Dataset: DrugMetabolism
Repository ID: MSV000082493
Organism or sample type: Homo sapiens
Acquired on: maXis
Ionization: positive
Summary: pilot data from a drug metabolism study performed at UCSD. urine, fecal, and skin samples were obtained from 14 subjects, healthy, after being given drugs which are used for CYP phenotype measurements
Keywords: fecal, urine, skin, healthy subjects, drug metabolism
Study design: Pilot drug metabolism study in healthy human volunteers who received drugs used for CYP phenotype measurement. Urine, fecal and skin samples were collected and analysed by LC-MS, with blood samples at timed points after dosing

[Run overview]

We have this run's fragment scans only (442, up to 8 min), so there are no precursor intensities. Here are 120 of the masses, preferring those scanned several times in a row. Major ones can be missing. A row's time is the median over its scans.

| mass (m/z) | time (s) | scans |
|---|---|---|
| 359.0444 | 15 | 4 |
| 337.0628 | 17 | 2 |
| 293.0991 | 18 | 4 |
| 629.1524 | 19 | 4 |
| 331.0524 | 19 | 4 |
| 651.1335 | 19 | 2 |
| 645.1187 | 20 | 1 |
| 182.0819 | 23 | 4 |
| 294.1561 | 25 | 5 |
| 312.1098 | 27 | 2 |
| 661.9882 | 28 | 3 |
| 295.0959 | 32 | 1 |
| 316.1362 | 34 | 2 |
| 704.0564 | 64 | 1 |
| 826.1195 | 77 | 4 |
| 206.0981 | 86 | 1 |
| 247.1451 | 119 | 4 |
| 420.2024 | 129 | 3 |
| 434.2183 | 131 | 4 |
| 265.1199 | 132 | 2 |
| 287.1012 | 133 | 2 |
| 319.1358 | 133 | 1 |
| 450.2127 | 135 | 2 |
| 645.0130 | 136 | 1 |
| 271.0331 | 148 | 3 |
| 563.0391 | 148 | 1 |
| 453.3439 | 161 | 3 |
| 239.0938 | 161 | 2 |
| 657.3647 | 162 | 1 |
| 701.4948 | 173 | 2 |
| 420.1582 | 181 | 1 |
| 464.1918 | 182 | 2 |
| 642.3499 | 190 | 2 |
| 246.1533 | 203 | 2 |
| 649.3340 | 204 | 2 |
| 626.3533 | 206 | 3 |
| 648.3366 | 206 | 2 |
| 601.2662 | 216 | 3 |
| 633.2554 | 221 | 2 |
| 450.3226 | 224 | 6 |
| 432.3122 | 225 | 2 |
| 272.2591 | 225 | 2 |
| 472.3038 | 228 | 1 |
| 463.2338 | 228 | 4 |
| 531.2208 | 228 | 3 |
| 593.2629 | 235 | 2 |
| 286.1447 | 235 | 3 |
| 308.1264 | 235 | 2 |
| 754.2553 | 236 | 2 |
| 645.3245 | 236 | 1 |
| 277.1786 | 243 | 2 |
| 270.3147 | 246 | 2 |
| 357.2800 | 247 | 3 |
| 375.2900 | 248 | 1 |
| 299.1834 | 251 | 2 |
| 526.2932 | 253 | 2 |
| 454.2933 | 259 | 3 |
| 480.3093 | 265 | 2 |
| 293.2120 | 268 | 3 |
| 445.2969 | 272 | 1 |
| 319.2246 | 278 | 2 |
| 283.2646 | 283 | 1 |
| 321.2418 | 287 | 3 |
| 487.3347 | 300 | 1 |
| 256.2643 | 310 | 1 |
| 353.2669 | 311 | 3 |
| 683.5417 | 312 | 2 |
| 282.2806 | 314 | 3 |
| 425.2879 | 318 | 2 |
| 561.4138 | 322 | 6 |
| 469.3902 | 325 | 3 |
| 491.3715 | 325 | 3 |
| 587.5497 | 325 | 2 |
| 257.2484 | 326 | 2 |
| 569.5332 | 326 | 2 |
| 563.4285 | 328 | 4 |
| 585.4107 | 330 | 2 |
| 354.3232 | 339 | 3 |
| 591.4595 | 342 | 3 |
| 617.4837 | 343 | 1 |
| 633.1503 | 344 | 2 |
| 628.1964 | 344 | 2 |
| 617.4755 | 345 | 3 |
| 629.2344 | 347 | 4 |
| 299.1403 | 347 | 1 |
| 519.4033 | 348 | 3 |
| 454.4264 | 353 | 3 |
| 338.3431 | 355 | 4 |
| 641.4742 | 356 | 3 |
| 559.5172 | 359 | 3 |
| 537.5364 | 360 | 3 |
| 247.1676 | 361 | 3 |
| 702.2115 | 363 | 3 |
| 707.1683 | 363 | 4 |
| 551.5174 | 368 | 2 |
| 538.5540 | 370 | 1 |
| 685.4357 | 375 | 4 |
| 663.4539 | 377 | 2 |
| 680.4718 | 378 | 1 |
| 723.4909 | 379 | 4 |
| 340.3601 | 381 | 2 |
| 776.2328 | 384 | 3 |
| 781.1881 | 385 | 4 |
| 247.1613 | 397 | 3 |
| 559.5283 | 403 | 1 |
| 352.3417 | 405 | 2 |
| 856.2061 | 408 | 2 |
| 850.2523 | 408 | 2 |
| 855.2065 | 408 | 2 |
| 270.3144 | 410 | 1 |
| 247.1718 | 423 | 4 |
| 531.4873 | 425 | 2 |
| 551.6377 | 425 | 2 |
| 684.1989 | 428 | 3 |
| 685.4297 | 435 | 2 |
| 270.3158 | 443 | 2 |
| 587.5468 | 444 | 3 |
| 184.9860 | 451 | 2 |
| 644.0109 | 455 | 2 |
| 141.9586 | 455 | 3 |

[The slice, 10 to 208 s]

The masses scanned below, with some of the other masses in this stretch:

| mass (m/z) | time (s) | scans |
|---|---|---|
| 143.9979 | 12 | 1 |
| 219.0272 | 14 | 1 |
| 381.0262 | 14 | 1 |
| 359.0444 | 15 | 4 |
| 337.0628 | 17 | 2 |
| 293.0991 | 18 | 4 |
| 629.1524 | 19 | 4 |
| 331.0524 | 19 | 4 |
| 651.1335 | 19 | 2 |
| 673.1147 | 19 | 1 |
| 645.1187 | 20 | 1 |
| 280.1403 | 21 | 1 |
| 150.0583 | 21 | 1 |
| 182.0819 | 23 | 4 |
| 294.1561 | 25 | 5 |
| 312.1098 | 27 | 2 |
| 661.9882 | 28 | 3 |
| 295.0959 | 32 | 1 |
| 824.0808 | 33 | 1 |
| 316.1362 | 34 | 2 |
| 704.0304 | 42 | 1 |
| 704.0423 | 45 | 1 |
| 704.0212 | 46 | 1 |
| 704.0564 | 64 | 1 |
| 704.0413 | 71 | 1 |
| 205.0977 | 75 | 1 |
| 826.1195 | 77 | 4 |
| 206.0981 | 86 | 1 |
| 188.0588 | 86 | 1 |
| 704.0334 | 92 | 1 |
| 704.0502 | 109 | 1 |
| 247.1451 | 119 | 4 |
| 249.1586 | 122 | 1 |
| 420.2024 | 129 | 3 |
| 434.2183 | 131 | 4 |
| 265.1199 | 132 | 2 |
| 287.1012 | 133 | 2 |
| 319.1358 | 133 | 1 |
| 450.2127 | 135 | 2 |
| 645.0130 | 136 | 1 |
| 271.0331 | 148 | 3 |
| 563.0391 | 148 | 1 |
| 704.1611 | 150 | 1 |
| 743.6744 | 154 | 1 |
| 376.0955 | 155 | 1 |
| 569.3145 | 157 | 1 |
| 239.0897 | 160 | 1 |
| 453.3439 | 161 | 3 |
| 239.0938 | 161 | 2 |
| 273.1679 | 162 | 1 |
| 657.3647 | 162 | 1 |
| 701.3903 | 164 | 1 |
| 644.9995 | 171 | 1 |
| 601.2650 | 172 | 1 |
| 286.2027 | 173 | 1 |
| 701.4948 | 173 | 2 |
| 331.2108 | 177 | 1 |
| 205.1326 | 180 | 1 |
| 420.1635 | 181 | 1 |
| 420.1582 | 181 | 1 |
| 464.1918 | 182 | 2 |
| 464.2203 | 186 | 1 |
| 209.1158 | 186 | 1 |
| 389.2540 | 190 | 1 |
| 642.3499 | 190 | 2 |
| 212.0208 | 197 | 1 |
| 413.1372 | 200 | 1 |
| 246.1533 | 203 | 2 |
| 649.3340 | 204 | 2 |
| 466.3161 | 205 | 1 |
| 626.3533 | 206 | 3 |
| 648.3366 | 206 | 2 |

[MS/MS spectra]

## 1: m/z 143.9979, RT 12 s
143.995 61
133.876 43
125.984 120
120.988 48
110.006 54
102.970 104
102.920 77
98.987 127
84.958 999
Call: Reads as inorganic or metal-containing ion.

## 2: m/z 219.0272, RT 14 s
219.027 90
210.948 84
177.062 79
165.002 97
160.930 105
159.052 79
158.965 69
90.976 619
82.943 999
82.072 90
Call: Reads as inorganic or metal-containing ion. This scan alone may not settle the call.

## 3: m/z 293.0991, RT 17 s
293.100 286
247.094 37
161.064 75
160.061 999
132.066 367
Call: Neutral formula C10H16N2O8 ([M+H]+); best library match EDTA, SMILES O=C(O)CN(CCN(CC(=O)O)CC(=O)O)CC(=O)O. Class: Organic acids and derivatives / Carboxylic acids and derivatives.
Fragment ions: 132.066: C5H10NO3+ (loss of C5H7NO5); 160.061: C6H10NO4+ from *CCN(CC(=O)O)CC(=O)O; 247.094: C9H15N2O6+ (loss of CH2O2); 293.100: C10H17N2O8+ (precursor)

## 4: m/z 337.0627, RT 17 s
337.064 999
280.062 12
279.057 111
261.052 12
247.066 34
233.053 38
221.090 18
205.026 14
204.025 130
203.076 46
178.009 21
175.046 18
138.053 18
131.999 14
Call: Elutes with scan 3, and together they fit one molecule, C10H16N2O8, as [M+H]+ there and [M+2Na-H]+ here. From this scan alone: Ion formula C10H9N8O6+; adduct and structure open. This scan alone may not settle the call.
Fragment ions: 247.066: C8H7N8O2+ (loss of C2H2O4); 279.057: C8H7N8O4+ (loss of C2H2O2); 337.064: C10H9N8O6+ (precursor)

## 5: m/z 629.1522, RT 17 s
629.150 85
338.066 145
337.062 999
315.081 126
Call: Formula candidates: C30H29O15+, score 0.25.

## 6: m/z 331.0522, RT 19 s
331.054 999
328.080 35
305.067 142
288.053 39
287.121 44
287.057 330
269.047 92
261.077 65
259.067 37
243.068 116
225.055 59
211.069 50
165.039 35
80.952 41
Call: Comes out with scan 3, and together they fit one molecule, C10H16N2O8, as [M+H]+ there and [M+K]+ here. That would make the ion C10H16KN2O8+.

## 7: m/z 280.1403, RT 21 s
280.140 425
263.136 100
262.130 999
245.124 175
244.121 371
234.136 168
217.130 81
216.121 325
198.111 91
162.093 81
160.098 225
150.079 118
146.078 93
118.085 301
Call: C11H22NO7+; most likely C11H21NO7 as [M+H]+. No structure assigned. Likely class: Carboxylic acids and derivatives. This scan alone may not settle the call.
Fragment ions: 118.085: C5H12NO2+ (loss of C6H10O5); 198.111: C10H16NO3+; 216.121: C10H18NO4+ (loss of CH2O2 + H2O); 262.130: C11H20NO6+ (loss of H2O); 280.140: C11H22NO7+ (precursor)
Structure candidates for C11H21NO7 [M+H]+, most likely first: CC(C)C(NCC(=O)C(O)C(O)C(O)CO)C(=O)O (8%); N-(1-Deoxy-1-fructosyl)valine, CC(C)C(NCC1(O)OC(CO)C(O)C1O)C(=O)O (6%); N-(1-deoxy-fructopyranos-1-yl)-valine betaine, CC(C)C(NCC1(O)OCC(O)C(O)C1O)C(=O)O (6%); other (80%)

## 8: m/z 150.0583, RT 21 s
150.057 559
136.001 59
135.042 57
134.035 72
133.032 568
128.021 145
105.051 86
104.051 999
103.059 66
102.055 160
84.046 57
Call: Likely Methionine, CSCCC(N)C(=O)O (C5H11NO2S, [M+H]+).
Fragment ions: 102.055: C4H8NO2+ (loss of CH4S); 104.051: C4H10NS+ (loss of CH2O2); 133.032: C5H9O2S+ (loss of NH3); 150.057: C5H12NO2S+ (precursor)
Structure candidates for C5H11NO2S [M+H]+, most likely first: Methionine, CSCCC(N)C(=O)O (90%); other (10%)

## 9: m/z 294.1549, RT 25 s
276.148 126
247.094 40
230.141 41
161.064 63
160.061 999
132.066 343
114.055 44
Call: C12H24NO7+; most likely C12H23NO7 as [M+H]+. No structure assigned. Likely class: Carboxylic acids and derivatives.
Fragment ions: 114.055: C5H8NO2+ (loss of C7H16O5); 132.066: C5H10NO3+ (loss of C7H14O4); 160.061: C6H10NO4+ (loss of C6H14O3)

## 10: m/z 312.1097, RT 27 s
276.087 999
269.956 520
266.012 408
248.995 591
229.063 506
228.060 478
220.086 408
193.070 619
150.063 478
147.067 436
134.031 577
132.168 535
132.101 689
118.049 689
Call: Losses from the precursor: 2 H2O to 276.087. Low-mass fragments fit 118.049 C4H8NO3+.

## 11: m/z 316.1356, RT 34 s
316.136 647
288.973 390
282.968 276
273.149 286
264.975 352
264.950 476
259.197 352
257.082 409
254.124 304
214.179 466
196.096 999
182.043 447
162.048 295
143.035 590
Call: Ion formula probably C12H23NNaO7+. This scan alone may not settle the call.

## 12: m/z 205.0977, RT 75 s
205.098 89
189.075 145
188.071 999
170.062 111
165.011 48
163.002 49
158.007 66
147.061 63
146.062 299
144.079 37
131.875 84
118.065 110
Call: Likely Tryptophan, NC(Cc1c[nH]c2ccccc12)C(=O)O (C11H12N2O2, [M+H]+). This scan alone may not settle the call.
Fragment ions: 118.065: C8H8N+ from *c1c[nH]c2ccccc12; 188.071: C11H10NO2+ (loss of NH3); 205.098: C11H13N2O2+ (precursor)
Structure candidates for C11H12N2O2 [M+H]+, most likely first: Tryptophan, NC(Cc1c[nH]c2ccccc12)C(=O)O (71%); other (29%)

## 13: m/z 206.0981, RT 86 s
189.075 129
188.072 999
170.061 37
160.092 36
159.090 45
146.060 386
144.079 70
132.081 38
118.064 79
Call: [M+H]+ of C11H12N2O2; best candidate, uncertain: Tryptophan, NC(Cc1c[nH]c2ccccc12)C(=O)O. What was isolated is the M+1 isotope of that ion.

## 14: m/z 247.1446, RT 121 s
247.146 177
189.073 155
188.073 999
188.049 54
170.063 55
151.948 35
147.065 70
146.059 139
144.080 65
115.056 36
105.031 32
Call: Ion formula C14H19N2O2+; adduct and structure open. This scan alone may not settle the call. Some main peaks are unassigned, so the spectrum may be mixed.

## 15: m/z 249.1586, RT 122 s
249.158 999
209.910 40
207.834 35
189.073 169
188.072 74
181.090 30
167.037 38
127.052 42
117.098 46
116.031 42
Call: Ion formula probably C12H22N2NaO2+. This ion alone may not settle the call.

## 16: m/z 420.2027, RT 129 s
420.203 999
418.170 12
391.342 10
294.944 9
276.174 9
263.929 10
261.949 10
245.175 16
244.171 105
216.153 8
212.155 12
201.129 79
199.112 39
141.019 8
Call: C22H30NO7+; most likely C22H29NO7 as [M+H]+. No structure assigned. This scan alone may not settle the call.
Fragment ions: 141.019: C6H5O4+; 199.112: C14H15O+; 244.171: C16H22NO+ (loss of C6H8O6); 276.174: C20H22N+; 420.203: C22H30NO7+ (precursor)
Structure candidates for C22H29NO7 [M+H]+, most likely first: O=C(O)C1OC(Oc2ccc3c(c2)C24CCCCC2C(C3)NCC4)C(O)C(O)C1O (35%); O=C(O)C1OC(Oc2ccc3c(c2)C24CCNC(CC2)CC4CC3)C(O)C(O)C1O (9%); other (56%)

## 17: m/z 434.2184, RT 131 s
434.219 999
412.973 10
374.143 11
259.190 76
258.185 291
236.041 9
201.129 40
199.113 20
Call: Ion formula probably C23H32NO7+. This scan alone may not settle the call.
Fragment ions: 199.113: C14H15O+; 258.185: C17H24NO+ (loss of C6H8O6); 434.219: C23H32NO7+ (precursor)
Structure candidates for C23H31NO7 [M+H]+, most likely first: dextrorphan O-glucuronide, CN1CCC23CCCCC2C1Cc1ccc(OC2OC(C(=O)O)C(O)C(O)C2O)cc13 (24%); CN1CCC23CCC1CC2CCc1ccc(OC2OC(C(=O)O)C(O)C(O)C2O)cc13 (3%); other (73%)

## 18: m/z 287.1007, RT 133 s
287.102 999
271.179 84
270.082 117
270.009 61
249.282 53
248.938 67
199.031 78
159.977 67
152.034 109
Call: Ion formula C13H16N2NaO4+; adduct and structure open. This scan alone may not settle the call.

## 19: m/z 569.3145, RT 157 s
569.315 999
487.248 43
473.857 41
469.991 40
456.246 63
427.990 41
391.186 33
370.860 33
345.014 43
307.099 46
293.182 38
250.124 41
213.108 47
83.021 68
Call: Ion formula probably C24H50NaO13+. This ion alone may not settle the call.

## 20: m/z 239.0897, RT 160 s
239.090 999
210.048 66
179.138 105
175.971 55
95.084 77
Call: Ion formula C12H15O5+; adduct and structure open. This scan alone may not settle the call.

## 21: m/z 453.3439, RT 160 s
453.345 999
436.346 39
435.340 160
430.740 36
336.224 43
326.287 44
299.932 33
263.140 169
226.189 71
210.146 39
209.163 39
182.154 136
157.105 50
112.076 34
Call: Ion formula C24H45N4O4+; adduct and structure open. This scan alone may not settle the call.

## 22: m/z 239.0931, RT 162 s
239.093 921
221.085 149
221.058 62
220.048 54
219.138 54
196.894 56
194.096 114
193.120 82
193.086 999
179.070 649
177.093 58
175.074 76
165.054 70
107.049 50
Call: C12H15O5+; most likely C12H14O5 as [M+H]+. No structure assigned. This scan alone may not settle the call.
Fragment ions: 107.049: C7H7O+ (loss of C5H8O4); 165.054: C9H9O3+ (loss of C3H6O2); 175.074: C11H11O2+ (loss of CH2O2 + H2O); 179.070: C10H11O3+ (loss of C2H4O2); 193.086: C11H13O3+ (loss of CH2O2); 239.093: C12H15O5+ (precursor)
Structure candidates for C12H14O5 [M+H]+, most likely first: 3-carboxy-4-methyl-5-propylene-2-furanpropanoic acid, CC=Cc1oc(CCC(=O)O)c(C(=O)O)c1C (36%); 3,4-dimethyl-5-carboxyethyl-2-furanacrylic acid, Cc1c(C=CC(=O)O)oc(CCC(=O)O)c1C (4%); other (60%)

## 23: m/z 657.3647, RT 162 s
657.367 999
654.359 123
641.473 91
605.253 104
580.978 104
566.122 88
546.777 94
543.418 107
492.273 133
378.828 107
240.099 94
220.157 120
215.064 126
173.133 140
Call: Ion formula probably C28H58NaO15+. This ion alone may not settle the call.

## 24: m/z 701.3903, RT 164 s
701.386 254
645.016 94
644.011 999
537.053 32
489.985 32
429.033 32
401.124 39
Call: Ion formula C30H62NaO16+; adduct and structure open. This ion alone may not settle the call. Some main peaks are unassigned, so the spectrum may be mixed.

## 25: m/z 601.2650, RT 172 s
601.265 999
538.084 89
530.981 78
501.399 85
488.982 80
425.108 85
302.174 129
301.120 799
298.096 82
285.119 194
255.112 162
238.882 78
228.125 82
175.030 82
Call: C33H37N4O7+; most likely C33H36N4O7 as [M+H]+. No structure assigned. Likely class: Tetrapyrroles and derivatives. This scan alone may not settle the call.
Fragment ions: 255.112: C15H15N2O2+; 285.119: C11H17N4O5+; 298.096: C19H12N3O+; 301.120: C21H17O2+; 302.174: C18H24NO3+; 601.265: C33H37N4O7+ (precursor)

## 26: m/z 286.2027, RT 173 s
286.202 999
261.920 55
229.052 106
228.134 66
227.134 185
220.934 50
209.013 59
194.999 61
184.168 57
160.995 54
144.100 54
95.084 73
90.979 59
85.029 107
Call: Ion formula C15H28NO4+; adduct and structure open. This scan alone may not settle the call.

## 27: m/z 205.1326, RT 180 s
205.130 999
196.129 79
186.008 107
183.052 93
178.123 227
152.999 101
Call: Ion formula C10H18N2NaO+; adduct and structure open. This scan alone may not settle the call.

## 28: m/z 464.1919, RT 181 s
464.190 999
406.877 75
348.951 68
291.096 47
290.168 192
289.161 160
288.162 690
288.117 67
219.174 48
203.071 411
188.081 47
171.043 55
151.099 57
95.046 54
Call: Ion formula C23H30NO9+; adduct and structure open. This scan alone may not settle the call.

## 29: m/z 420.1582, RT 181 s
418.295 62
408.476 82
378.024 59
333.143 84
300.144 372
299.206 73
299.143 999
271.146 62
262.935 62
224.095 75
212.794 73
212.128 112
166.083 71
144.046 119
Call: C20H26N3O5S+; most likely C20H25N3O5S as [M+H]+. No structure assigned. This scan alone may not settle the call.
Fragment ions: 144.046: C6H10NOS+; 212.128: C11H18NO3+; 224.095: C8H18NO4S+ (loss of C12H8N2O); 333.143: C17H21N2O5+ (loss of C3H5NS)

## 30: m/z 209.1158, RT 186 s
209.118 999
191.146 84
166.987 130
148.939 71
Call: Ion formula C12H17O3+; adduct and structure open. This scan alone may not settle the call.

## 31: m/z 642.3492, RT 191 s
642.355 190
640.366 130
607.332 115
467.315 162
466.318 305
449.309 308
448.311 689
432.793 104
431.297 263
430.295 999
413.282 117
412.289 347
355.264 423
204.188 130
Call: C32H52NO12+; most likely C32H51NO12 as [M+H]+. No structure assigned.
Fragment ions: 355.264: C24H35O2+; 412.289: C19H42NO8+; 413.282: C30H37O+; 430.295: C26H40NO4+; 449.309: C23H45O8+ (loss of C9H7NO4); 466.318: C26H44NO6+ (loss of C6H8O6)
Structure candidates for C32H51NO12 [M+H]+, most likely first: CC(CCC(=O)NCC(=O)O)C1CCC2C3C(O)CC4CC(OC5OC(C(=O)O)C(O)C(O)C5O)CCC4(C)C3CC(O)C12C (37%); other (63%)

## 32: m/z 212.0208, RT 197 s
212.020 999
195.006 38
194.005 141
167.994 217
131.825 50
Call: [M+H]+ of C9H9NOS2; best candidate, uncertain: 2-(1,3-benzothiazol-2-ylsulfanyl)ethanol, OCCSc1nc2ccccc2s1.

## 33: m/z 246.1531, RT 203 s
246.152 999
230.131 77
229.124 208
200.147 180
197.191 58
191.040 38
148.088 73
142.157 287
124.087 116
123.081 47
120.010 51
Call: [M+H]+ of C12H23NO2S; best candidate, uncertain: 2-octyl-1,3-thiazolidine-4-carboxylic acid, CCCCCCCCC1NC(C(=O)O)CS1. Likely class: Carboxylic acids and derivatives.
Fragment ions: 120.010: C3H6NO2S+ (loss of C9H18); 123.081: C8H11O+; 142.157: C9H20N+ (loss of C3H4O2S); 200.147: C11H22NS+ (loss of CH2O2); 229.124: C12H21O2S+ (loss of NH3); 246.152: C12H24NO2S+ (precursor)
Structure candidates for C12H23NO2S [M+H]+, most likely first: 2-octyl-1,3-thiazolidine-4-carboxylic acid, CCCCCCCCC1NC(C(=O)O)CS1 (64%); other (36%)

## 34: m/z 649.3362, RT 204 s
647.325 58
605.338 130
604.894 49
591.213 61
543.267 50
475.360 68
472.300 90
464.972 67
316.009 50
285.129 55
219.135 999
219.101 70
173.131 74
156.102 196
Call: Ion formula probably C32H51NNaO11+. What was isolated is the M+1 isotope of that ion.

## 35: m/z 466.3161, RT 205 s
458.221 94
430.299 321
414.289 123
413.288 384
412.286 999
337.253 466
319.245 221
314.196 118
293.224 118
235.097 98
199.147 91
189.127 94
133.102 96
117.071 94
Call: Tentatively glycocholic acid, CC(CCC(=O)NCC(=O)O)C1CCC2C3C(O)CC4CC(O)CCC4(C)C3CC(O)C12C or a related isomer (C26H43NO6, [M+H]+). Likely class: Steroids and steroid derivatives.
Fragment ions: 117.071: C9H9+; 189.127: C13H17O+; 199.147: C15H19+; 235.097: C13H15O4+; 314.196: C16H28NO5+ (loss of C10H16O); 319.245: C17H35O5+ (loss of C9H9NO); 337.253: C24H33O+; 412.286: C26H38NO3+ (loss of 3 H2O)
Structure candidates for C26H43NO6 [M+H]+, most likely first: glycocholic acid, CC(CCC(=O)NCC(=O)O)C1CCC2C3C(O)CC4CC(O)CCC4(C)C3CC(O)C12C (10%); glycohyocholic acid, CC(CCC(=O)NCC(=O)O)C1CCC2C3C(O)C(O)C4CC(O)CCC4(C)C3CCC12C (7%); CC(CCC(=O)NCC(=O)O)C1CCC2C3(O)CCC4CC(O)CCC4(C)C3CC(O)C12C (6%); CC(CCC(=O)NCC(=O)O)C1CCC2C3CC(O)C4C(O)CCCC4(C)C3CC(O)C12C (5%); CC(CCC(=O)NCC(=O)O)C1CCC2C3CC(O)C4(O)CC(O)CCC4(C)C3CCC12C (3%); other (69%)

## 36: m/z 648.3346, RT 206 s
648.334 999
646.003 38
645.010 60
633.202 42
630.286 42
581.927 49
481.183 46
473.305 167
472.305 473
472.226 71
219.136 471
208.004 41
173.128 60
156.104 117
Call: Ion formula probably C32H51NNaO11+. This scan alone may not settle the call.
Fragment ions: 472.226: C24H35NNaO7+ (loss of C8H16O4); 648.334: C32H51NNaO11+ (precursor)

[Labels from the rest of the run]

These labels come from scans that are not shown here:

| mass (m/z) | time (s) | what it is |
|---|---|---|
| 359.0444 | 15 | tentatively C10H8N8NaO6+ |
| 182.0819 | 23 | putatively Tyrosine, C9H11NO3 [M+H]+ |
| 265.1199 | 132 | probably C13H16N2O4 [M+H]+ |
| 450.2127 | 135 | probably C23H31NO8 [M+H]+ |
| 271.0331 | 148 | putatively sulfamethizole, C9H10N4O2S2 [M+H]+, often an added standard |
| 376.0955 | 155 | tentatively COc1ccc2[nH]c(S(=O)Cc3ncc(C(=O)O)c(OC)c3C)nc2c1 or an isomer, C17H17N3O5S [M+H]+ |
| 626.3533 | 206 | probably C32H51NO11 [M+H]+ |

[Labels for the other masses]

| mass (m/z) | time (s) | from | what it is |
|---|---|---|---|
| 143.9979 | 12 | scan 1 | probably an inorganic or metal-containing ion |
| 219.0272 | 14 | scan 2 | probably an inorganic or metal-containing ion |
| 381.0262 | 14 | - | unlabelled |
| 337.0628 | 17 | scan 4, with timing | probably C10H9N8O6+, though it may just be [M+2Na-H]+ of the molecule that gives 293.0991 (putatively EDTA), usually a lab contaminant |
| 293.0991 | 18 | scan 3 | putatively EDTA, C10H16N2O8 [M+H]+, usually a lab contaminant |
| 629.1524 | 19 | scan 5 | unlabelled |
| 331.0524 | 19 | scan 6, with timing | probably [M+K]+ of the molecule that gives 293.0991 (putatively EDTA), usually a lab contaminant |
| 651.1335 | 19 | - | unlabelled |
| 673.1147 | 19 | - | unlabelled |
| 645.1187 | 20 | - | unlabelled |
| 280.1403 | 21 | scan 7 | probably C11H21NO7 [M+H]+ |
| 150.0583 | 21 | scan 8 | likely Methionine, C5H11NO2S [M+H]+ |
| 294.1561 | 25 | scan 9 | probably C12H23NO7 [M+H]+ |
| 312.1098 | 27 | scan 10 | unlabelled |
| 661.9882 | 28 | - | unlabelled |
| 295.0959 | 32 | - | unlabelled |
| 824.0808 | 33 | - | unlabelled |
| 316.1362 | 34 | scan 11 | tentatively C12H23NNaO7+ |
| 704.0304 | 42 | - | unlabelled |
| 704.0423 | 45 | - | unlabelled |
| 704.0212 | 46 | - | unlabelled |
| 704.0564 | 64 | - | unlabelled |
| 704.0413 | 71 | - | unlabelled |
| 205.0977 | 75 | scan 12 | likely Tryptophan, C11H12N2O2 [M+H]+ |
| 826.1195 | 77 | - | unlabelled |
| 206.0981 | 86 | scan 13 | perhaps an isotope peak of C11H13N2O2+ |
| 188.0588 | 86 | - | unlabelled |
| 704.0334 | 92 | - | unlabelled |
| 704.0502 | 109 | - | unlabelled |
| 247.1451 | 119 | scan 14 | probably C14H19N2O2+ (the spectrum may be mixed) |
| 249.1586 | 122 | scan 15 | tentatively C12H22N2NaO2+ |
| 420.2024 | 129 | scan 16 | probably C22H29NO7 [M+H]+ |
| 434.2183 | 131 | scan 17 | tentatively C23H32NO7+ |
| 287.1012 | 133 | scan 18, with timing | probably [M+Na]+ of the molecule that gives 265.1199 (C13H16N2O4) |
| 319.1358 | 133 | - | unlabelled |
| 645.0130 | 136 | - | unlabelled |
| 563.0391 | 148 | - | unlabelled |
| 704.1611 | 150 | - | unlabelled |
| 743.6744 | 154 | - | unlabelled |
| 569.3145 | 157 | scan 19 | tentatively C24H50NaO13+ |
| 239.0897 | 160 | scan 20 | probably C12H15O5+ |
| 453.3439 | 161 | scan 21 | probably C24H45N4O4+ |
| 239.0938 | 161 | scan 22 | probably C12H14O5 [M+H]+ |
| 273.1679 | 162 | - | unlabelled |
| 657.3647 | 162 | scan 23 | tentatively C28H58NaO15+ |
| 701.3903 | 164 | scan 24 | probably C30H62NaO16+ (the spectrum may be mixed) |
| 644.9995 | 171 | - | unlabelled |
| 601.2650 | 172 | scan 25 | probably C33H36N4O7 [M+H]+ |
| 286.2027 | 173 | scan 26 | probably C15H28NO4+ |
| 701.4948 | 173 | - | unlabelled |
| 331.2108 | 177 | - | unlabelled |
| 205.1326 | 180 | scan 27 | probably C10H18N2NaO+ |
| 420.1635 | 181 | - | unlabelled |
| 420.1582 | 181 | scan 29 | probably C20H25N3O5S [M+H]+ |
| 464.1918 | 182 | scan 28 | probably C23H30NO9+ |
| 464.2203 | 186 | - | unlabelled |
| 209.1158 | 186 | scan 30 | probably C12H17O3+ |
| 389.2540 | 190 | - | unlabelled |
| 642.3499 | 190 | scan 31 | probably C32H51NO12 [M+H]+ |
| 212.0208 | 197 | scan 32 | tentatively 2-(1,3-benzothiazol-2-ylsulfanyl)ethanol, C9H9NOS2 [M+H]+, usually a lab contaminant |
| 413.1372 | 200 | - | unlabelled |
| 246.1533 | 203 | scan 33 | tentatively 2-octyl-1,3-thiazolidine-4-carboxylic acid, C12H23NO2S [M+H]+ |
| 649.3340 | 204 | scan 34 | perhaps an isotope peak of C32H51NNaO11+ |
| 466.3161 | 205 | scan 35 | tentatively glycocholic acid or an isomer, C26H43NO6 [M+H]+ |
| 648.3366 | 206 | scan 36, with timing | probably [M+Na]+ of the molecule that gives 626.3533 (C32H51NO11) |

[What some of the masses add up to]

- At 18 s, 2 masses probably come from one molecule, putatively EDTA (C10H16N2O8), usually a lab contaminant: 293.0991 [M+H]+ and 331.0524 [M+K]+.
- At 132 s, 2 masses probably come from one molecule, C13H16N2O4: 265.1199 [M+H]+ and 287.1012 [M+Na]+.
- At 206 s, 2 masses probably come from one molecule, C32H51NO11: 626.3533 [M+H]+ and 648.3366 [M+Na]+.